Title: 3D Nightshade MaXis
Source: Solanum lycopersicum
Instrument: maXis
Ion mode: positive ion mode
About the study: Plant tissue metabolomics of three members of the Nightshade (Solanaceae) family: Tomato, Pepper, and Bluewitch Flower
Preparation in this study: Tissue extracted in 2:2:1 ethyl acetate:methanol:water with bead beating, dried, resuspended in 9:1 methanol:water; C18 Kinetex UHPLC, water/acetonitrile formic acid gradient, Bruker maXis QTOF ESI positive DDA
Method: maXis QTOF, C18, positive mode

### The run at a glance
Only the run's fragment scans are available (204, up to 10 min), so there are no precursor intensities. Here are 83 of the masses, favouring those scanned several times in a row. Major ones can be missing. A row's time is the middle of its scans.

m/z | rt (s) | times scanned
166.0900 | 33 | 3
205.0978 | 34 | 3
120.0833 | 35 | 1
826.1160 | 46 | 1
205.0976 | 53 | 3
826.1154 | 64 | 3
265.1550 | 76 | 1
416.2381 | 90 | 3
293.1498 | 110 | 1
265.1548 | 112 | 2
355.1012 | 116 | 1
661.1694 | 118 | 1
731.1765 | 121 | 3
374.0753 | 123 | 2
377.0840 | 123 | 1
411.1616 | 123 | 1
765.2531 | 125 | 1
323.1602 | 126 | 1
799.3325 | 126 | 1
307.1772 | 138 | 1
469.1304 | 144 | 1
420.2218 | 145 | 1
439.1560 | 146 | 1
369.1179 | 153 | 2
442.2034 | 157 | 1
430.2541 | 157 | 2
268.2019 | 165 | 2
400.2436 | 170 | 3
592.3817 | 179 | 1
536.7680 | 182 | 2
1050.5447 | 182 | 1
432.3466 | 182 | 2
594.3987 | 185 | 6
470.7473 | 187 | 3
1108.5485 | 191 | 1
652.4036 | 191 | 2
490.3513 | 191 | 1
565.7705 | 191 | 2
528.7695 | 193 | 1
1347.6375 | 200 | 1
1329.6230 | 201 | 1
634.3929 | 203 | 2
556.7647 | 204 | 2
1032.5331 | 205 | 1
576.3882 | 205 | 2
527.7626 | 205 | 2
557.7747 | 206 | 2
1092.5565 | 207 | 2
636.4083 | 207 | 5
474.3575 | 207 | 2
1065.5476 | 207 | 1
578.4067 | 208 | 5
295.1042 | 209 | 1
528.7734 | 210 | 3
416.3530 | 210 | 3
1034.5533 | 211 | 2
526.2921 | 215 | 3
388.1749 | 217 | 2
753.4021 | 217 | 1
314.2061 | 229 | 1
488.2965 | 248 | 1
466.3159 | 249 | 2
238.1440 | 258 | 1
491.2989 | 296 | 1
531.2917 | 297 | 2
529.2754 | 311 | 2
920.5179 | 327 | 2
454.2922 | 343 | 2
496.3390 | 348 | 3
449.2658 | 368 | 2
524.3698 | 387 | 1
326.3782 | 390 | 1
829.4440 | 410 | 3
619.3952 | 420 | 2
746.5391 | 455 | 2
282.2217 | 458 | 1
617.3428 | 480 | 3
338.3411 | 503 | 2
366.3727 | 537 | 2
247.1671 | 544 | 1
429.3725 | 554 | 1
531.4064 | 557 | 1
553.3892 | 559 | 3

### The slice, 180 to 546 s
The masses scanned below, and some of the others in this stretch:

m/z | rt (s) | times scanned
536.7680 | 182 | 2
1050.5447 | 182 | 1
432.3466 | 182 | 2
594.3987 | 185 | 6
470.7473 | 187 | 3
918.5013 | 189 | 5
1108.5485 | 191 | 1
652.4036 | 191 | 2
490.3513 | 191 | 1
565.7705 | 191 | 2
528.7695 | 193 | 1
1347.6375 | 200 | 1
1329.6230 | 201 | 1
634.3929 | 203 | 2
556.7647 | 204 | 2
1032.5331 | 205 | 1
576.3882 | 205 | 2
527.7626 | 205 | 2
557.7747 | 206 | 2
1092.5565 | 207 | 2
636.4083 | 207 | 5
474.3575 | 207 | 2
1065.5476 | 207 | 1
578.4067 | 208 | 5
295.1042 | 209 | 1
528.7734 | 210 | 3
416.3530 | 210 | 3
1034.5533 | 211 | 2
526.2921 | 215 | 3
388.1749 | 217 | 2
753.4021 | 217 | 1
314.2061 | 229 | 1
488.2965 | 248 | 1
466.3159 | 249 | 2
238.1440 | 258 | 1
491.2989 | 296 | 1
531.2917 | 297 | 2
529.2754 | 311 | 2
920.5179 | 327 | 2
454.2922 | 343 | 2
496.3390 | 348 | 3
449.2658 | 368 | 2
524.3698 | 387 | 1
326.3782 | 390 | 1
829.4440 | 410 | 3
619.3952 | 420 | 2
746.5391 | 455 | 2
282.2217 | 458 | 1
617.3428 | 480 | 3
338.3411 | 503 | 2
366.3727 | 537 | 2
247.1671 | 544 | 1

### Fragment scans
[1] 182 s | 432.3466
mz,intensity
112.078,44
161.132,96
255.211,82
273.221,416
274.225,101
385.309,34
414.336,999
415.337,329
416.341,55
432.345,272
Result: The ion is C27H46NO3+. This scan alone may not settle the call.

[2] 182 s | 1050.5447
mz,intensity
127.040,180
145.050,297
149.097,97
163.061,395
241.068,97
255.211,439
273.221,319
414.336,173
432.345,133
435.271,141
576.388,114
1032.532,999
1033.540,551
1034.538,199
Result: The ion is C50H84NO22+. Class: Steroids and steroid derivatives.
Annotated peaks:
m/z 127.040 C6H7O3+
m/z 145.050 C6H9O4+
m/z 149.097 C10H13O+
m/z 163.061 C6H11O5+
m/z 255.211 C19H27+
m/z 273.221 C19H29O+
m/z 435.271 C32H35O+

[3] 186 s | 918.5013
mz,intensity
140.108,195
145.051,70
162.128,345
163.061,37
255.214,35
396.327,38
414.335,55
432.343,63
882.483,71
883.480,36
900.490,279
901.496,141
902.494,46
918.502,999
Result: Precursor loses 2 H2O to 882.483. No formula scored well. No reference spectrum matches.

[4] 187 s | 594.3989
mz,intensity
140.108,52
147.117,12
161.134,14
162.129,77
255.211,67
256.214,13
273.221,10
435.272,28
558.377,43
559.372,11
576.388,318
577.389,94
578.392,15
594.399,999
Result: C33H56NO8+; most likely C33H55NO8 as [M+H]+. No structure assigned.

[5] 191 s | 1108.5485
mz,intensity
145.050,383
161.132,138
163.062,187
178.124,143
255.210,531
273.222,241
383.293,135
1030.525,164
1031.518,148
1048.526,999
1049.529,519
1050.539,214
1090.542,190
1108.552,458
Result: Best ion formula, uncertain: C52H86NO24+. This ion alone may not settle the call.
Annotated peaks:
m/z 145.050 C6H9O4+
m/z 163.062 C6H11O5+
m/z 178.124 C11H16NO+
m/z 273.222 C19H29O+
m/z 1030.525 C50H80NO21+ (C2H6O3 lost)
m/z 1031.518 C50H79O22+ (C2H7NO2 lost)
m/z 1049.529 C50H81O23+ (C2H5NO lost)
m/z 1090.542 C52H84NO23+ (H2O lost)
m/z 1108.552 C52H86NO24+ precursor

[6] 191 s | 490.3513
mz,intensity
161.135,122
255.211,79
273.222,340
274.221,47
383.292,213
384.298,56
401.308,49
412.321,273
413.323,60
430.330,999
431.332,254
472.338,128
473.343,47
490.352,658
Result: The ion is C29H48NO5+. This scan alone may not settle the call.

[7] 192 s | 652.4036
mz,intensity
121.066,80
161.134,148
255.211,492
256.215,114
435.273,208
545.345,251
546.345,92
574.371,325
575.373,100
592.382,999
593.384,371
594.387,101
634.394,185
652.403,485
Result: Best ion formula, uncertain: C35H58NO10+.

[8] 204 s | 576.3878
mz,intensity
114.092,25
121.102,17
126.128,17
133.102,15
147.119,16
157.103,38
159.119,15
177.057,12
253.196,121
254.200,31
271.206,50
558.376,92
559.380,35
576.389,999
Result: Tentatively 3beta-{O-glucopyranosyloxy}-22alphaN-spirosol-5-ene, CC1CCC2(NC1)OC1CC3C4CC=C5CC(OC6OC(CO)C(O)C(O)C6O)CCC5(C)C4CCC3(C)C1C2C or a related isomer (C33H53NO7, [M+H]+). Class: Steroids and steroid derivatives.
Annotated peaks:
m/z 114.092 C6H12NO+
m/z 121.102 C9H13+
m/z 126.128 C8H16N+
m/z 133.102 C10H13+
m/z 157.103 C12H13+
m/z 159.119 C12H15+
m/z 177.057 C10H9O3+
m/z 253.196 C19H25+
m/z 271.206 C19H27O+
m/z 576.389 C33H54NO7+ precursor

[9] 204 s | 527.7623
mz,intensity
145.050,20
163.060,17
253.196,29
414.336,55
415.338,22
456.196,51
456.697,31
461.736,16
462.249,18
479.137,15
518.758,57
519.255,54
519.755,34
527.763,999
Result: No formula scored well. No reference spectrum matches.

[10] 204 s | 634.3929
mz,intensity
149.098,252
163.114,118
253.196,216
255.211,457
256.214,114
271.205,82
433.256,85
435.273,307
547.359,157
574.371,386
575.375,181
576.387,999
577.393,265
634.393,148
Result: The ion is C35H56NO9+. This scan alone may not settle the call.

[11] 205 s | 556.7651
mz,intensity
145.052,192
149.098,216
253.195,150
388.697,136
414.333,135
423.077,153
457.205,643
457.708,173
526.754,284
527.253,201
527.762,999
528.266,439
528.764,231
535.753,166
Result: Small ions: 149.098 C10H13O+. No formula scored well. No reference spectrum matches.

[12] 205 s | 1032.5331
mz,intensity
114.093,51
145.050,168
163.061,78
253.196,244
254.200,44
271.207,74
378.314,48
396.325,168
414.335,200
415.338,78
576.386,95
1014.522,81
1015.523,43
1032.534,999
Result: No formula scored well. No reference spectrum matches.

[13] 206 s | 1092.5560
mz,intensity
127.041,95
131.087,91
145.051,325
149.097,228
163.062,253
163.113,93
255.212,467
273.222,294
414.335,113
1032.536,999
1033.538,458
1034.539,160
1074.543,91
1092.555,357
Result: Best ion formula, uncertain: C52H86NO23+.
Ranked candidates for C52H85NO23 [M+H]+:
CC(=O)OC1CC(C)CNC12OC1CC3C4CCC5CC(OC6OC(CO)C(OC7OC(CO)C(O)C(OC8OCC(O)C(O)C8O)C7OC7OC(CO)C(O)C(O)C7O)C(O)C6O)CCC5(C)C4CCC3(C)C1C2C 0.40
something else 0.60
Annotated peaks:
m/z 127.041 C6H7O3+
m/z 131.087 C10H11+
m/z 145.051 C6H9O4+
m/z 149.097 C10H13O+
m/z 163.062 C6H11O5+
m/z 163.113 C11H15O+
m/z 255.212 C19H27+
m/z 273.222 C19H29O+
m/z 1032.536 C50H82NO21+ (C2H4O2 lost)
m/z 1092.555 C52H86NO23+ precursor

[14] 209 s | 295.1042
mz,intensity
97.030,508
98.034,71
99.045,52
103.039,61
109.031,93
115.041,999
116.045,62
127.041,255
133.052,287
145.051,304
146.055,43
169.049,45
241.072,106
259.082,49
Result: C11H19O9+; most likely C11H18O9 as [M+H]+. No structure assigned.
Ranked candidates for C11H20O10 [M+H-H2O]+:
Vicianose, OC1COC(OCC2OC(O)C(O)C(O)C2O)C(O)C1O 0.12
something else 0.88
Annotated peaks:
m/z 97.030 C5H5O2+ (C6H14O7 lost)
m/z 99.045 C5H7O2+ (C6H12O7 lost)
m/z 103.039 C4H7O3+ (C7H12O6 lost)
m/z 109.031 C6H5O2+
m/z 115.041 C5H7O3+ (C6H12O6 lost)
m/z 127.041 C6H7O3+ (C5H12O6 lost)
m/z 133.052 C5H9O4+ (C6H10O5 lost)
m/z 145.051 C6H9O4+ (C5H10O5 lost)
m/z 241.072 C11H13O6+ (3 H2O lost)
m/z 259.082 C11H15O7+ (2 H2O lost)

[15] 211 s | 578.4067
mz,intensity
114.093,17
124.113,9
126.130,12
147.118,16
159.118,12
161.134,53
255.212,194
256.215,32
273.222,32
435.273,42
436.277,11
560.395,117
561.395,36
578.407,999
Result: [M+H]+ of C33H55NO7; probably CC1CCC2(NC1)OC1CC3C4CCC5CC(OC6OC(CO)C(O)C(O)C6O)CCC5(C)C4CCC3(C)C1C2C or a near isomer. Class: Steroids and steroid derivatives.
Annotated peaks:
m/z 114.093 C6H12NO+
m/z 124.113 C8H14N+
m/z 126.130 C8H16N+
m/z 147.118 C11H15+
m/z 159.118 C12H15+
m/z 161.134 C12H17+
m/z 255.212 C19H27+
m/z 273.222 C19H29O+
m/z 435.273 C25H39O6+ (C8H17NO lost)
m/z 560.395 C33H54NO6+ (H2O lost)
m/z 578.407 C33H56NO7+ precursor

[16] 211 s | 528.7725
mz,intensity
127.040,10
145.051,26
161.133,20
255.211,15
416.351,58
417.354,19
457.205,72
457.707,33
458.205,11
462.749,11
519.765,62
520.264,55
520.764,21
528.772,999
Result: No formula scored well. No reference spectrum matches.

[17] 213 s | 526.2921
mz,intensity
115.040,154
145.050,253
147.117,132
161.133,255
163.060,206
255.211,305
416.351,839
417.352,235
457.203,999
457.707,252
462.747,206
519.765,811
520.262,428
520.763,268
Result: No formula scored well. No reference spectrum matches.

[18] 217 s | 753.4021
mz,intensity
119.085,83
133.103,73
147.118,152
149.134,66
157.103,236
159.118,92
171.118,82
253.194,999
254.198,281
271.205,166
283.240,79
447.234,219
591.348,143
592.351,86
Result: Small ions: 159.118 C12H15+, 157.103 C12H13+, 149.134 C11H17+, 147.118 C11H15+, 133.103 C10H13+. No formula scored well. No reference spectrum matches.

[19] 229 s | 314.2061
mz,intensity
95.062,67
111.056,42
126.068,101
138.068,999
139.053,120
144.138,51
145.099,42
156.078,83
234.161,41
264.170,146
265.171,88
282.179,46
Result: Small ions: 95.062 C5H7N2+. Ranked ion formulas (unconfirmed): C15H28N3O4+, score 0.09. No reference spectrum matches.

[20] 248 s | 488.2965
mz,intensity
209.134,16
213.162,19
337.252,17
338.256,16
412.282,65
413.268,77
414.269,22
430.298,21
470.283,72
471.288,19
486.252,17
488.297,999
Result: [M+Na]+ of C26H43NO6; best candidate, uncertain: glycocholic acid, CC(CCC(=O)NCC(=O)O)C1CCC2C3C(O)CC4CC(O)CCC4(C)C3CC(O)C12C.

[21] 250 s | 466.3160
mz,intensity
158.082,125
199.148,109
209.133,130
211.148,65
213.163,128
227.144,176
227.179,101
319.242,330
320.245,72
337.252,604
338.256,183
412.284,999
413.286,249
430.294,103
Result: Appears at about the same time as scan 20, and together they fit one molecule, C26H43NO6, as [M+Na]+ there and [M+H]+ here. glycocholic acid, C26H43NO6, [M+H]+, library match (level 2). SMILES C12CC(O)CCC1(C)C1CC(O)C3(C)C(C(C)CCC(=O)NCC(=O)O)CCC3C1C(O)C2.
Annotated peaks:
m/z 158.082 C7H12NO3+ (piece *C(C)CCC(=O)NCC(=O)O)
m/z 199.148 C15H19+
m/z 209.133 C16H17+
m/z 211.148 C16H19+
m/z 227.144 C16H19O+
m/z 319.242 C24H31+
m/z 337.252 C24H33O+

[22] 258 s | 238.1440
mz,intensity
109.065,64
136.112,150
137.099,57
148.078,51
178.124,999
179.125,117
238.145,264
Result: C13H20NO3+; most likely C13H19NO3 as [M+H]+. No structure assigned.
Annotated peaks:
m/z 109.065 C7H9O+ (C6H11NO2 lost)
m/z 136.112 C9H14N+ (C4H6O3 lost)
m/z 178.124 C11H16NO+ (C2H4O2 lost)
m/z 238.145 C13H20NO3+ precursor

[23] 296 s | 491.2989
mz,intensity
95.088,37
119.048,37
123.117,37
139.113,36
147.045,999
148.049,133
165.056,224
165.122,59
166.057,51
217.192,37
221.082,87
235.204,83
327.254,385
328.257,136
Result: C28H43O7+; most likely C28H42O7 as [M+H]+. No structure assigned.
Annotated peaks:
m/z 147.045 C9H7O2+
m/z 165.056 C9H9O3+
m/z 221.082 C12H13O4+
m/z 327.254 C19H35O4+ (C9H8O3 lost)

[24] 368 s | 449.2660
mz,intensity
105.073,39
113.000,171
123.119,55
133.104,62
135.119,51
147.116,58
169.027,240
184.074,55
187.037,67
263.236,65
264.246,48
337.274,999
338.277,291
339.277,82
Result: Tentatively CCCCCC=CCC=CCCCCCCCC(=O)OCC(O)COP(=O)(O)OC or a related isomer (C22H41O7P, [M+H]+). Class: Glycerophospholipids.
Annotated peaks:
m/z 113.000 CH6O4P+
m/z 135.119 C10H15+
m/z 147.116 C11H15+
m/z 169.027 C4H10O5P+
m/z 187.037 C4H12O6P+
m/z 337.274 C21H37O3+ (CH5O4P lost)

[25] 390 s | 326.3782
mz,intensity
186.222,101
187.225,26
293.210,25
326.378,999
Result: Tentatively Didecyl-dimethylammonium, CCCCCCCCCC[N+](C)(C)CCCCCCCCCC or a related isomer (C22H48N, [M]+).
Annotated peaks:
m/z 186.222 C12H28N+ (C10H20 lost)
m/z 326.378 C22H48N+ precursor

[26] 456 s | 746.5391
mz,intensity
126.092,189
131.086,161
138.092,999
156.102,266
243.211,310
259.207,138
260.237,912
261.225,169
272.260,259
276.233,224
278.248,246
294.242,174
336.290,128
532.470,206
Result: No formula scored well. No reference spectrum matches.

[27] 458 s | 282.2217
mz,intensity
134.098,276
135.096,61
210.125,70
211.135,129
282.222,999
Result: [M+H]+ of C20H27N; probably DBDPA, CC(C)(C)c1ccc(Nc2ccc(C(C)(C)C)cc2)cc1 or a near isomer. Class: Benzene and substituted derivatives. This scan alone may not settle the call.
Ranked candidates for C20H27N [M+H]+:
DBDPA, CC(C)(C)c1ccc(Nc2ccc(C(C)(C)C)cc2)cc1 0.47
N-phenyl-4-(2,4,4-trimethylpentan-2-yl)aniline, CC(C)(C)CC(C)(C)c1ccc(Nc2ccccc2)cc1 0.22
something else 0.31
Annotated peaks:
m/z 134.098 C9H12N+ (C11H16 lost)
m/z 282.222 C20H28N+ precursor

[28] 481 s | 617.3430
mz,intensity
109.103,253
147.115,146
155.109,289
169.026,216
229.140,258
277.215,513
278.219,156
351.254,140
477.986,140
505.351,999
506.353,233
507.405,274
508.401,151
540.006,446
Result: Small ions: 155.109 C9H15O2+, 109.103 C8H13+. No formula scored well. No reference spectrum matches.

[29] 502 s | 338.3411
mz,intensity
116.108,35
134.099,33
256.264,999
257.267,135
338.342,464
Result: [M+H]+ of C22H43NO; probably N-cyclohexylhexadecanamide, CCCCCCCCCCCCCCCC(=O)NC1CCCCC1 or a near isomer.
Annotated peaks:
m/z 256.264 C16H34NO+ (C6H10 lost)
m/z 338.342 C22H44NO+ precursor

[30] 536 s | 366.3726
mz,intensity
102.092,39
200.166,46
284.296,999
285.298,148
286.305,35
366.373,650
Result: Tentatively N-cyclohexyloctadecanamide, CCCCCCCCCCCCCCCCCC(=O)NC1CCCCC1 or a related isomer (C24H47NO, [M+H]+).
Annotated peaks:
m/z 284.296 C18H38NO+ (C6H10 lost)
m/z 366.373 C24H48NO+ precursor

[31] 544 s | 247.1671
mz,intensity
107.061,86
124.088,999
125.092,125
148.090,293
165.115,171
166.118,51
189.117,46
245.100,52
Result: Best ion formula, uncertain: C12H19N6+.
Annotated peaks:
m/z 107.061 C6H7N2+ (C6H12N4 lost)
m/z 124.088 C6H10N3+ (C6H9N3 lost)
m/z 165.115 C8H13N4+ (C4H6N2 lost)

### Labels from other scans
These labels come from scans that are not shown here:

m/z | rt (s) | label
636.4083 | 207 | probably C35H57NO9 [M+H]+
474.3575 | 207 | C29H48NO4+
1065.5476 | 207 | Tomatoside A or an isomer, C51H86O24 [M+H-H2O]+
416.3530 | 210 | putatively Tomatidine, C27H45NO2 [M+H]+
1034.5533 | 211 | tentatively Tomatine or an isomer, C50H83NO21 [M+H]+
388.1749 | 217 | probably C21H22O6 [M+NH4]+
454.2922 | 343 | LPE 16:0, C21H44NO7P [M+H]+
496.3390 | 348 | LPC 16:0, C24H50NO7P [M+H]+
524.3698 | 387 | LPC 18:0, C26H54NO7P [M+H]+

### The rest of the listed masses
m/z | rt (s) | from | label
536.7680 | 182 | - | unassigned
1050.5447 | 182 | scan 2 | C50H84NO22+
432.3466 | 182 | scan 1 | probably C27H46NO3+
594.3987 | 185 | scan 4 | probably C33H55NO8 [M+H]+
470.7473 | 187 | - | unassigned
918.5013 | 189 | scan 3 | unassigned
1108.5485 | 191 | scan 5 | tentatively C52H86NO24+
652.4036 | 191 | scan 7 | tentatively C35H58NO10+
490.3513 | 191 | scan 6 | probably C29H48NO5+
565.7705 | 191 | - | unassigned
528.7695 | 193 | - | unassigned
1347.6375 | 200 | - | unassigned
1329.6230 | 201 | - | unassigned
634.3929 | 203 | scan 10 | probably C35H56NO9+
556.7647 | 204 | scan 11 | unassigned
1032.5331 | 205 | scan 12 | unassigned
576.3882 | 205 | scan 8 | tentatively 3beta-{O-glucopyranosyloxy}-22alphaN-spirosol-5-ene or an isomer, C33H53NO7 [M+H]+
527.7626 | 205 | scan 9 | unassigned
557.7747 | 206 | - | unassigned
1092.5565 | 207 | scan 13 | tentatively C52H86NO23+
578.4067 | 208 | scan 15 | likely CC1CCC2(NC1)OC1CC3C4CCC5CC(OC6OC(CO)C(O)C(O)C6O)CCC5(C)C4CCC3(C)C1C2C or an isomer, C33H55NO7 [M+H]+
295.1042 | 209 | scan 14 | probably C11H18O9 [M+H]+
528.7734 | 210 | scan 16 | unassigned
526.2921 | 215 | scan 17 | unassigned
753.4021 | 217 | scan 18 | unassigned
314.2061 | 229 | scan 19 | unassigned
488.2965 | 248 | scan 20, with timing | probably [M+Na]+ of the molecule that gives 466.3159 (putatively glycocholic acid)
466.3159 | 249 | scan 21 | putatively glycocholic acid, C26H43NO6 [M+H]+
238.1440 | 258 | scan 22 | probably C13H19NO3 [M+H]+
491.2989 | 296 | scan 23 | probably C28H42O7 [M+H]+
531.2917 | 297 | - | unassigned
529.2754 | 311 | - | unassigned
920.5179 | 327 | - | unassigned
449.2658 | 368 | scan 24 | tentatively CCCCCC=CCC=CCCCCCCCC(=O)OCC(O)COP(=O)(O)OC or an isomer, C22H41O7P [M+H]+
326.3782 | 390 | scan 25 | tentatively Didecyl-dimethylammonium or an isomer, C22H48N [M]+, usually a lab contaminant
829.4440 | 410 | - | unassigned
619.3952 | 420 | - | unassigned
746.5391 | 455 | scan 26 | unassigned
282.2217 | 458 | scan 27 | likely DBDPA or an isomer, C20H27N [M+H]+, usually a lab contaminant
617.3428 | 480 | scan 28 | unassigned
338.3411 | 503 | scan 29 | likely N-cyclohexylhexadecanamide or an isomer, C22H43NO [M+H]+, usually a lab contaminant
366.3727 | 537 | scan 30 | tentatively N-cyclohexyloctadecanamide or an isomer, C24H47NO [M+H]+, usually a lab contaminant
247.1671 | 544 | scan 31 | tentatively C12H19N6+

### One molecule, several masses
- At 249 s, 2 masses probably come from one molecule, putatively glycocholic acid (C26H43NO6): 466.3159 [M+H]+ and 488.2965 [M+Na]+.